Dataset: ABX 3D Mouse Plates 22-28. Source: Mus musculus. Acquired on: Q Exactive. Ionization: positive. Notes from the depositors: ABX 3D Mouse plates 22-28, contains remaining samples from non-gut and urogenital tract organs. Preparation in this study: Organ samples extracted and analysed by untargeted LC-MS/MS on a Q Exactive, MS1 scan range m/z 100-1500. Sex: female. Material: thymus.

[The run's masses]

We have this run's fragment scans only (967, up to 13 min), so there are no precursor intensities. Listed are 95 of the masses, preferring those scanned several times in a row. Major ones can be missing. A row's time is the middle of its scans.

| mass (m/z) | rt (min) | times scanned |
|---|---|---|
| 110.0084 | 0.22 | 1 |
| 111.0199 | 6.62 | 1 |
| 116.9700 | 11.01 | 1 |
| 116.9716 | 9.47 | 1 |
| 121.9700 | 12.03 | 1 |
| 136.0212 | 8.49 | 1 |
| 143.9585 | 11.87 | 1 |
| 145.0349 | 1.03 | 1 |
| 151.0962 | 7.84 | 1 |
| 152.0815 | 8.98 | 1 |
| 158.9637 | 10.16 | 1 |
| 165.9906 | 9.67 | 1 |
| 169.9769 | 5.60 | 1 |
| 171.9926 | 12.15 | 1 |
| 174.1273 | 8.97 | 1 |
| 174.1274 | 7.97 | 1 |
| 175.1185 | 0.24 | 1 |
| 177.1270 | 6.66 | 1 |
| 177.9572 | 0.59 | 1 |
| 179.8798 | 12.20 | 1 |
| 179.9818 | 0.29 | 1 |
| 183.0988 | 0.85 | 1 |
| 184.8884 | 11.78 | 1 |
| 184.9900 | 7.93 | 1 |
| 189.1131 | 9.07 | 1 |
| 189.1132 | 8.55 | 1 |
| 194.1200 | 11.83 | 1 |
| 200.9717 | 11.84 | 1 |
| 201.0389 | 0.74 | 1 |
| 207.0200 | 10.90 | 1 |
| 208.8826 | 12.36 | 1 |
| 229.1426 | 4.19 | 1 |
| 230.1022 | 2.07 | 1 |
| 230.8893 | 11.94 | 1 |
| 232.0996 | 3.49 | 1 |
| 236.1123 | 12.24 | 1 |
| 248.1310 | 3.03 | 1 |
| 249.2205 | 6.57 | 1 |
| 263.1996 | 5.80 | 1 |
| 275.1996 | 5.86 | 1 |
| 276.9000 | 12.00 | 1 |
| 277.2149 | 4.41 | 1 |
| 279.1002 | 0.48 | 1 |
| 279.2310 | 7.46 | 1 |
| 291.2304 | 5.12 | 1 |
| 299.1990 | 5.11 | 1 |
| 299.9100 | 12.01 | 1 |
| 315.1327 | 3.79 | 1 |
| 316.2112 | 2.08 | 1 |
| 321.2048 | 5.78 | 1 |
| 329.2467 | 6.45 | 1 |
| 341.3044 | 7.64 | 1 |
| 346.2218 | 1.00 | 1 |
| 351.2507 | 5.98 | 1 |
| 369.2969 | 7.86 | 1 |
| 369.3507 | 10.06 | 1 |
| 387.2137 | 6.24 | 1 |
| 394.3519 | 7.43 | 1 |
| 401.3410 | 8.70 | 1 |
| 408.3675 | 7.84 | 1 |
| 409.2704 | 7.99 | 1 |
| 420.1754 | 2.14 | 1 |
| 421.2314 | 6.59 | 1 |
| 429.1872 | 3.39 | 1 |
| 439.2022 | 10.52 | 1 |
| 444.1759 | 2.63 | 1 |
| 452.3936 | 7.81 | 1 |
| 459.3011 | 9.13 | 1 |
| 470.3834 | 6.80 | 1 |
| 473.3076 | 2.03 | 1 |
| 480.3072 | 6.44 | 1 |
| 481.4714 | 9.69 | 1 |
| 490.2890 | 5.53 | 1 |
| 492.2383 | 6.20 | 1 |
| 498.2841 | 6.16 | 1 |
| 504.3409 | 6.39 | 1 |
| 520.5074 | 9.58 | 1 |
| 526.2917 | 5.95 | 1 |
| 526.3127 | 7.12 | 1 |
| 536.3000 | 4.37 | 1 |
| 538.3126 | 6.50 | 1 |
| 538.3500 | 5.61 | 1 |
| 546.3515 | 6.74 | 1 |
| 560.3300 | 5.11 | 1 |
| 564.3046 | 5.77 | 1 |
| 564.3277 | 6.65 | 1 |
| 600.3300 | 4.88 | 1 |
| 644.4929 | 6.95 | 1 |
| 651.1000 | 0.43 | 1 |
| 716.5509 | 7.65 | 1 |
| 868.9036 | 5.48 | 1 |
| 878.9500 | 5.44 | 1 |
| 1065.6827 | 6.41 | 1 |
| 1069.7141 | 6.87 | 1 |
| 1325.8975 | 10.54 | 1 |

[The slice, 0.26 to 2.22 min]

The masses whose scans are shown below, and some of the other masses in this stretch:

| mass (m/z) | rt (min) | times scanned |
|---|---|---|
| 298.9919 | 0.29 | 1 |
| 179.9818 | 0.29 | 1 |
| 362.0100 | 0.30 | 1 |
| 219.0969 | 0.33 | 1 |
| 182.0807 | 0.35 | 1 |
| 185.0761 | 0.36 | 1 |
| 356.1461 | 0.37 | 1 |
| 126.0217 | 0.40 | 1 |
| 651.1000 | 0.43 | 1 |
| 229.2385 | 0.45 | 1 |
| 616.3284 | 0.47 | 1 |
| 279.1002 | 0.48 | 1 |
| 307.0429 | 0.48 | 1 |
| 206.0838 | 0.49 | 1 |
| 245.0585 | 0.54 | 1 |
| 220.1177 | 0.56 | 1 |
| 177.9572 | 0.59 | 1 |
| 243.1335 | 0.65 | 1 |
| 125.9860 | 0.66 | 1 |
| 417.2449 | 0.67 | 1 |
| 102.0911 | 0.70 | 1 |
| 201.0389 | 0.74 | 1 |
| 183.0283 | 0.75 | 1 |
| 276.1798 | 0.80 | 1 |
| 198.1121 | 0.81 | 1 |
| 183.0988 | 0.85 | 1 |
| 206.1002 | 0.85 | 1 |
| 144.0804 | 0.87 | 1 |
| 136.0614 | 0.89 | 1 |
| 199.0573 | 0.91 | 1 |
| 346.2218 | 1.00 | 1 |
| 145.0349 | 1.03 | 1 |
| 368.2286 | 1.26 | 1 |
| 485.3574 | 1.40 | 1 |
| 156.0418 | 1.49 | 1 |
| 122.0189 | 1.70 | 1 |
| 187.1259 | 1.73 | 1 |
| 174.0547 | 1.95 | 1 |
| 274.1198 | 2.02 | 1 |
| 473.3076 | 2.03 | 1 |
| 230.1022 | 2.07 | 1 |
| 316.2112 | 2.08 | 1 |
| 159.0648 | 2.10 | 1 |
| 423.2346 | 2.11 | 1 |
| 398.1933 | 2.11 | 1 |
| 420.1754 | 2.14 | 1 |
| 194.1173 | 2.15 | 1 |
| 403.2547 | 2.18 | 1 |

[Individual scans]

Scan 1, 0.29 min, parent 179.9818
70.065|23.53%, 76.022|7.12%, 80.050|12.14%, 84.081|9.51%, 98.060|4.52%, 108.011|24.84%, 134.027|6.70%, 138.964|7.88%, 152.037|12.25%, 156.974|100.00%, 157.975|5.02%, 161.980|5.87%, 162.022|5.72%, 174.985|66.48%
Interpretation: Likely inorganic or metal-containing ion. This scan alone may not settle the call.

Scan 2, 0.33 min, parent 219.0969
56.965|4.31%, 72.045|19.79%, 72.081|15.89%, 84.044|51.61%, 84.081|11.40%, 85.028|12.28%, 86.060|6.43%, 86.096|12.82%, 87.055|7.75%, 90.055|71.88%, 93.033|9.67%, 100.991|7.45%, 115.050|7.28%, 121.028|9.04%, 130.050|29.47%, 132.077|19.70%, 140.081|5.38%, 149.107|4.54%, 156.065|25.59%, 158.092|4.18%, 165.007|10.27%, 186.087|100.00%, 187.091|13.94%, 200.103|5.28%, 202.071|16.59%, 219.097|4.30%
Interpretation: Ion C8H15N2O5+, likely [M+H]+ of C8H14N2O5; structure open. Class: Carboxylic acids and derivatives.
Fragment ions:
72.045 C3H6NO+
72.081 C4H10N+
84.044 C4H6NO+
84.081 C5H10N+
85.028 C4H5O2+
86.060 C4H8NO+
86.096 C5H12N+
87.055 C3H7N2O+
90.055 C3H8NO2+
93.033 C6H5O+
115.050 C4H7N2O2+
121.028 C7H5O2+
130.050 C5H8NO3+ (loss of C3H7NO2)
156.065 C7H10NO3+ (loss of CH5NO2)
202.071 C8H12NO5+ (loss of NH3)
219.097 C8H15N2O5+ (precursor)
Candidates for C8H14N2O5 [M+H]+, with the chance of each:
26% CC(NC(=O)CCC(N)C(=O)O)C(=O)O
13% gamma-glutamyl-beta-alanine, NC(CCC(=O)NCCC(=O)O)C(=O)O
61% other

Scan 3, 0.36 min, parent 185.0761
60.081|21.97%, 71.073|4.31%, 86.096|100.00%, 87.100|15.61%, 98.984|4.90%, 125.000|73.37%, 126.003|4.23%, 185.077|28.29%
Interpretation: Best structure, with high confidence: Phosphocholine, C[N+](C)(C)CCOP(=O)([O-])O (C5H15NO4P, [M]+). The selected precursor is its M+1 isotope peak.

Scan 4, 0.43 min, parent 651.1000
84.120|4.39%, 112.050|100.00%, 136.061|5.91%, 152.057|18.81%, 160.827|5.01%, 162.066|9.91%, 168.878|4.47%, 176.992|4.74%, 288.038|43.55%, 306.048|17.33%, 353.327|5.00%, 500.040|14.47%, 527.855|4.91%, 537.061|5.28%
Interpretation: Fragments with one fitting formula: 136.061 C5H6N5+, 112.050 C4H6N3O+.

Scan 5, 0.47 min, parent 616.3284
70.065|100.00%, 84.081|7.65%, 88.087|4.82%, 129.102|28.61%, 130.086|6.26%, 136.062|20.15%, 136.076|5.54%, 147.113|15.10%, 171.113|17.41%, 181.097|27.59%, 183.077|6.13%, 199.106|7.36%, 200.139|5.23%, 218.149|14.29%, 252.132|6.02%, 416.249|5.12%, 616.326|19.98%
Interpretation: Fragments with one fitting formula: 171.113 C8H15N2O2+, 147.113 C6H15N2O2+, 136.076 C8H10NO+, 136.062 C5H6N5+, 130.086 C6H12NO2+, 129.102 C6H13N2O+, 84.081 C5H10N+, 70.065 C4H8N+. Possible markers: 136.062 (protonated adenine), 70.065 (proline immonium).

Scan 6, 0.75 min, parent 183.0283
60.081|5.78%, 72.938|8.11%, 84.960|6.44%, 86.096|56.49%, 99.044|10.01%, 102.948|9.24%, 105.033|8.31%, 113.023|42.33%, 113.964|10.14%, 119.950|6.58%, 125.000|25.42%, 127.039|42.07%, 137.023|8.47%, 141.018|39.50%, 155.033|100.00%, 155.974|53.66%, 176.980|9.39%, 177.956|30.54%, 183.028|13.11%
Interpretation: Neutral losses: CO to 155.033, C2H2O to 141.018. Fragments with one fitting formula: 141.018 C6H5O4+, 127.039 C6H7O3+, 113.023 C5H5O3+.

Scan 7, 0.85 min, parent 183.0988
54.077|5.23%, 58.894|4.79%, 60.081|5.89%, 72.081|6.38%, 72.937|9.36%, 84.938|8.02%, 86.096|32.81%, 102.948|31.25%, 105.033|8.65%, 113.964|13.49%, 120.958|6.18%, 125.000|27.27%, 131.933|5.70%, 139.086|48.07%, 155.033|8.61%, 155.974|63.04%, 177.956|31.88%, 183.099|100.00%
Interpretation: Likely inorganic or metal-containing ion. This scan alone may not settle the call.

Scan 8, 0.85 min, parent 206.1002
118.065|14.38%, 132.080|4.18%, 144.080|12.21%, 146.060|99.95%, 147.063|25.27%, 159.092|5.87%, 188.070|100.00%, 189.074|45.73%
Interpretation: Likely Tryptophan, NC(Cc1c[nH]c2ccccc12)C(=O)O (C11H12N2O2, [M+H]+). Class: Indoles and derivatives. The selected precursor is its M+1 isotope peak.

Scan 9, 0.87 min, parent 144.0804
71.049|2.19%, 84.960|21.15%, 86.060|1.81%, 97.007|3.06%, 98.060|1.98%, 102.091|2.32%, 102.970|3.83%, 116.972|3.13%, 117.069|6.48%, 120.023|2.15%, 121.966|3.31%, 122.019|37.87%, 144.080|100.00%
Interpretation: Best ion formula, uncertain: C10H10N+. The call may need more than this one scan.

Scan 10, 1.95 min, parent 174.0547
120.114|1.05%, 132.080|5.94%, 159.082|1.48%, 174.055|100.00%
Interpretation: Best ion formula, uncertain: C10H8NO2+.

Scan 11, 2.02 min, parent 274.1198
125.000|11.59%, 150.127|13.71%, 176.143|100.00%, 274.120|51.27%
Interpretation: Neutral losses: H3PO4 to 176.143. Candidate ion formulas, none certain: C12H21NO4P+, score 0.54; C13H21ClNO3+, score 0.14. Top candidate: [M+H]+ of C12H20NO4P. Assuming C12H21NO4P+: peaks explained: 176.143 C12H18N+, 150.127 C10H16N+, 125.000 C2H6O4P+.

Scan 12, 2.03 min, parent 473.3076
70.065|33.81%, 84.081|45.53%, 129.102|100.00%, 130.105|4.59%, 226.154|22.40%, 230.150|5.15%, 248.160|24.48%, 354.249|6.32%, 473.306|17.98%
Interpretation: Fragments with one fitting formula: 129.102 C6H13N2O+, 84.081 C5H10N+, 70.065 C4H8N+. Possible markers: 84.081 (lysine or pipecolate immonium), 70.065 (proline immonium). Candidate ion formulas, none certain: C21H41N6O6+, score 0.21.

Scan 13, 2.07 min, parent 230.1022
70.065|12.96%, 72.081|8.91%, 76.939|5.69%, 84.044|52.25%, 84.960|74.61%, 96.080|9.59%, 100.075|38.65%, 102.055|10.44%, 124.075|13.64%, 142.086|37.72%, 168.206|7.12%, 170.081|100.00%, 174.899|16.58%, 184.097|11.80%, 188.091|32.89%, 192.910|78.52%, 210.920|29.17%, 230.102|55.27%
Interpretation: Neutral losses: C2H2O to 188.091, CH2O2 to 184.097, C2H4O2 to 170.081, C6H10O4 to 84.044. Fragments with one fitting formula: 170.081 C8H12NO3+, 142.086 C7H12NO2+, 124.075 C7H10NO+, 102.055 C4H8NO2+, 100.075 C5H10NO+, 96.080 C6H10N+, 84.044 C4H6NO+, 72.081 C4H10N+, 70.065 C4H8N+. Possible markers: 84.044 (glutamate or glutamine fragment).

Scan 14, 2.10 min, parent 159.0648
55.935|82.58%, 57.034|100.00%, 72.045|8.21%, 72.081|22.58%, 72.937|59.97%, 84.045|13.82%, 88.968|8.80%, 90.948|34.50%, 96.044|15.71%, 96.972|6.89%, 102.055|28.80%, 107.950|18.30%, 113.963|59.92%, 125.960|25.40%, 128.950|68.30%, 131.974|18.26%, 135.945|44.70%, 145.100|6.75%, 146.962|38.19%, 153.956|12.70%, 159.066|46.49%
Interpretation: Best ion formula, uncertain: C7H11O4+. Some main peaks are unassigned, so the spectrum may be mixed.

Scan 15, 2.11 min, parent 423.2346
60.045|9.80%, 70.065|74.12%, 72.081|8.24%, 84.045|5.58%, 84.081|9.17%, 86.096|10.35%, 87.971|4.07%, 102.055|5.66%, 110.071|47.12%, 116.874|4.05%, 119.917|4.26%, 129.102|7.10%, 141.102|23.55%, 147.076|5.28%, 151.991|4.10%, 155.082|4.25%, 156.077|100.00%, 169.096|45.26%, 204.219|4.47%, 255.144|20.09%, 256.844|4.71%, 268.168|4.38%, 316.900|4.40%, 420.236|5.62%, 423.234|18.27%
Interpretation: Ion C19H31N6O5+, likely [M+H]+ of C19H30N6O5; structure open. Class: Polypeptides.
Fragment ions:
60.045 C2H6NO+
70.065 C4H8N+
72.081 C4H10N+
84.045 C4H6NO+
84.081 C5H10N+
86.096 C5H12N+
102.055 C4H8NO2+
110.071 C5H8N3+
129.102 C6H13N2O+
141.102 C7H13N2O+
147.076 C5H11N2O3+
156.077 C6H10N3O2+
169.096 C8H13N2O2+
255.144 C11H19N4O3+
423.234 C19H31N6O5+ (precursor)
Candidates for C19H30N6O5 [M+H]+, with the chance of each:
13% CC(NC(=O)C1CCCN1)C(=O)NC(C(=O)NC(Cc1cnc[nH]1)C(=O)O)C(C)C (in silico)
8% CC(N)C(=O)N1CCCC1C(=O)NC(C(=O)NC(Cc1cnc[nH]1)C(=O)O)C(C)C (in silico)
79% other

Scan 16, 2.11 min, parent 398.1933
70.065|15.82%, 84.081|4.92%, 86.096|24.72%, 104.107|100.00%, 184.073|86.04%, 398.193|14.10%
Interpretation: A weak lead: LPC 8:1;O, C16H32NO8P, [M+H]+.
Fragment ions:
70.065 C4H8N+
84.081 C5H10N+
86.096 C5H12N+
104.107 C5H14NO+
184.073 C5H15NO4P+
398.193 C16H33NO8P+ (precursor)

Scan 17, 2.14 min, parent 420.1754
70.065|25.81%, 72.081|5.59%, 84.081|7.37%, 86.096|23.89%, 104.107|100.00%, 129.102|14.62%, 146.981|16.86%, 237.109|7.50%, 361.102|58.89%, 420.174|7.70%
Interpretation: Elutes with scan 16, and together they fit one molecule, C16H32NO8P, as [M+H]+ there and [M+Na]+ here. A weak lead: LPC 8:1;O, C16H32NO8P, [M+Na]+. Another ion of the same compound would help confirm this.
Fragment ions:
70.065 C4H8N+
72.081 C4H10N+
84.081 C5H10N+
86.096 C5H12N+
104.107 C5H14NO+
146.981 C2H5NaO4P+
237.109 C11H18NaO4+
361.102 C13H23NaO8P+ (loss of C3H9N)
420.174 C16H32NNaO8P+ (precursor)

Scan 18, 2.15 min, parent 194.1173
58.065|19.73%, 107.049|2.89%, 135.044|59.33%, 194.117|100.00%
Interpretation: Tentatively (4-carboxyphenyl)methyl-trimethylazanium, C[N+](C)(C)Cc1ccc(C(=O)O)cc1 (C11H16NO2, [M]+).
Fragment ions:
58.065 C3H8N+
107.049 C7H7O+ (loss of C4H9NO)
135.044 C8H7O2+ (loss of C3H9N)
194.117 C11H16NO2+ (precursor)
Candidates for C11H16NO2 [M]+, with the chance of each:
58% (4-carboxyphenyl)methyl-trimethylazanium, C[N+](C)(C)Cc1ccc(C(=O)O)cc1
6% (3-carboxyphenyl)methyl-trimethylazanium, C[N+](C)(C)Cc1cccc(C(=O)O)c1
36% other

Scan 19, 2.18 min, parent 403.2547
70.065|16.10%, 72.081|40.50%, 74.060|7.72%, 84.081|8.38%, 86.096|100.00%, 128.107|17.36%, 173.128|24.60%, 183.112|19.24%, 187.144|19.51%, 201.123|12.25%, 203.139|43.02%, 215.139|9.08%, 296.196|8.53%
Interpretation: Ion C18H35N4O6+, likely [M+H]+ of C18H34N4O6; structure open. Class: Polypeptides.
Fragment ions:
70.065 C4H8N+
72.081 C4H10N+
74.060 C3H8NO+
84.081 C5H10N+
86.096 C5H12N+
128.107 C7H14NO+
173.128 C8H17N2O2+
183.112 C9H15N2O2+
187.144 C9H19N2O2+
201.123 C9H17N2O3+
203.139 C9H19N2O3+
215.139 C10H19N2O3+
296.196 C15H26N3O3+

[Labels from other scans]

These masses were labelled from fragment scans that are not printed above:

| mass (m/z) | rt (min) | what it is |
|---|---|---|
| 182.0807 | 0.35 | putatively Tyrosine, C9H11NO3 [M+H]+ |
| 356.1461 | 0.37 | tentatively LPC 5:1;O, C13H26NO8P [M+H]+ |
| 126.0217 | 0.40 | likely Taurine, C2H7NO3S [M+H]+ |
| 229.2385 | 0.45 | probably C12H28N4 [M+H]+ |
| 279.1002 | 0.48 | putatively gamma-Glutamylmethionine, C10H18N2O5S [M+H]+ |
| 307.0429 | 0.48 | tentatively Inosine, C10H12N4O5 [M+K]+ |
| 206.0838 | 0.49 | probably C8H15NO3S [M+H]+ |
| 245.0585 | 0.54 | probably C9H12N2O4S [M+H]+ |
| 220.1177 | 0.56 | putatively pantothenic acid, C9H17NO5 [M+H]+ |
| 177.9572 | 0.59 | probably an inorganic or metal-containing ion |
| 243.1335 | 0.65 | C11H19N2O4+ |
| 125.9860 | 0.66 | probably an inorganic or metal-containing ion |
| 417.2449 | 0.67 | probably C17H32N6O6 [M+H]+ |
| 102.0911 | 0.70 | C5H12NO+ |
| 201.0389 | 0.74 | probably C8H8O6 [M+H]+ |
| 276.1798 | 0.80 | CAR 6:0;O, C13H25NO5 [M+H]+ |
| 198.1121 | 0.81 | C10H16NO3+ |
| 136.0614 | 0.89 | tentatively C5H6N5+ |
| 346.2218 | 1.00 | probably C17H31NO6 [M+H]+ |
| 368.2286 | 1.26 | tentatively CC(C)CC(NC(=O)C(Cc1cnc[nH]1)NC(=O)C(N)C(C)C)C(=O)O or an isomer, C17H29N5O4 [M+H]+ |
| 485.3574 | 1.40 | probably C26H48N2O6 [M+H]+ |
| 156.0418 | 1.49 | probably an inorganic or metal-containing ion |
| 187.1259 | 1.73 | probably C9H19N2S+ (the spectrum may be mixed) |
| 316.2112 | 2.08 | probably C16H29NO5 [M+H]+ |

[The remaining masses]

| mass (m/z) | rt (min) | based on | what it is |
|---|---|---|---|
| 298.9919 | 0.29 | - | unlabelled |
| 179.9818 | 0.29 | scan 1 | probably an inorganic or metal-containing ion |
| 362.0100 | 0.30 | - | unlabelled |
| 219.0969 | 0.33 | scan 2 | probably C8H14N2O5 [M+H]+ |
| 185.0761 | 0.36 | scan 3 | perhaps an isotope peak of C5H15NO4P+ |
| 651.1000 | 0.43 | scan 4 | unlabelled |
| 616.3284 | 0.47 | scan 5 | unlabelled |
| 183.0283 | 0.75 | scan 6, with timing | probably [M+H-H2O]+ of the molecule that gives 201.0389 (C8H8O6) |
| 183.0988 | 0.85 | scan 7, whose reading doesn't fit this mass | unlabelled |
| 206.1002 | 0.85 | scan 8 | perhaps an isotope peak of C11H13N2O2+ |
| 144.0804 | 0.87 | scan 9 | tentatively C10H10N+ |
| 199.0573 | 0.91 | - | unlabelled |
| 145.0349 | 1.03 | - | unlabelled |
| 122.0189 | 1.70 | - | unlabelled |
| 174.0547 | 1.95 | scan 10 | tentatively C10H8NO2+ |
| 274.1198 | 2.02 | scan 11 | unlabelled |
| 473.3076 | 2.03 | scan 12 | unlabelled |
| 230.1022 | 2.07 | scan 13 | unlabelled |
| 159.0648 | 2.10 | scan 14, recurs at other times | tentatively C7H11O4+ (the spectrum may be mixed) (perhaps background, or a peak's tail) |
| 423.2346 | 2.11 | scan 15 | probably C19H30N6O5 [M+H]+ |
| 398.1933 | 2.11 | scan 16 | tentatively LPC 8:1;O, C16H32NO8P [M+H]+ |
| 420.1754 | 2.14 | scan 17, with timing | probably [M+Na]+ of the molecule that gives 398.1933 (tentatively LPC 8:1;O) |
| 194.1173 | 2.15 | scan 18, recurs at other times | tentatively (4-carboxyphenyl)methyl-trimethylazanium, C11H16NO2 [M]+, usually a lab contaminant (perhaps background, or a peak's tail) |
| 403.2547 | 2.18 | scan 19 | probably C18H34N4O6 [M+H]+ |

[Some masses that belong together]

- At 0.74 min, 2 masses probably come from one molecule, C8H8O6: 201.0389 [M+H]+ and 183.0283 [M+H-H2O]+.
- At 2.11 min, 2 masses probably come from one molecule, tentatively LPC 8:1;O (C16H32NO8P): 398.1933 [M+H]+ and 420.1754 [M+Na]+.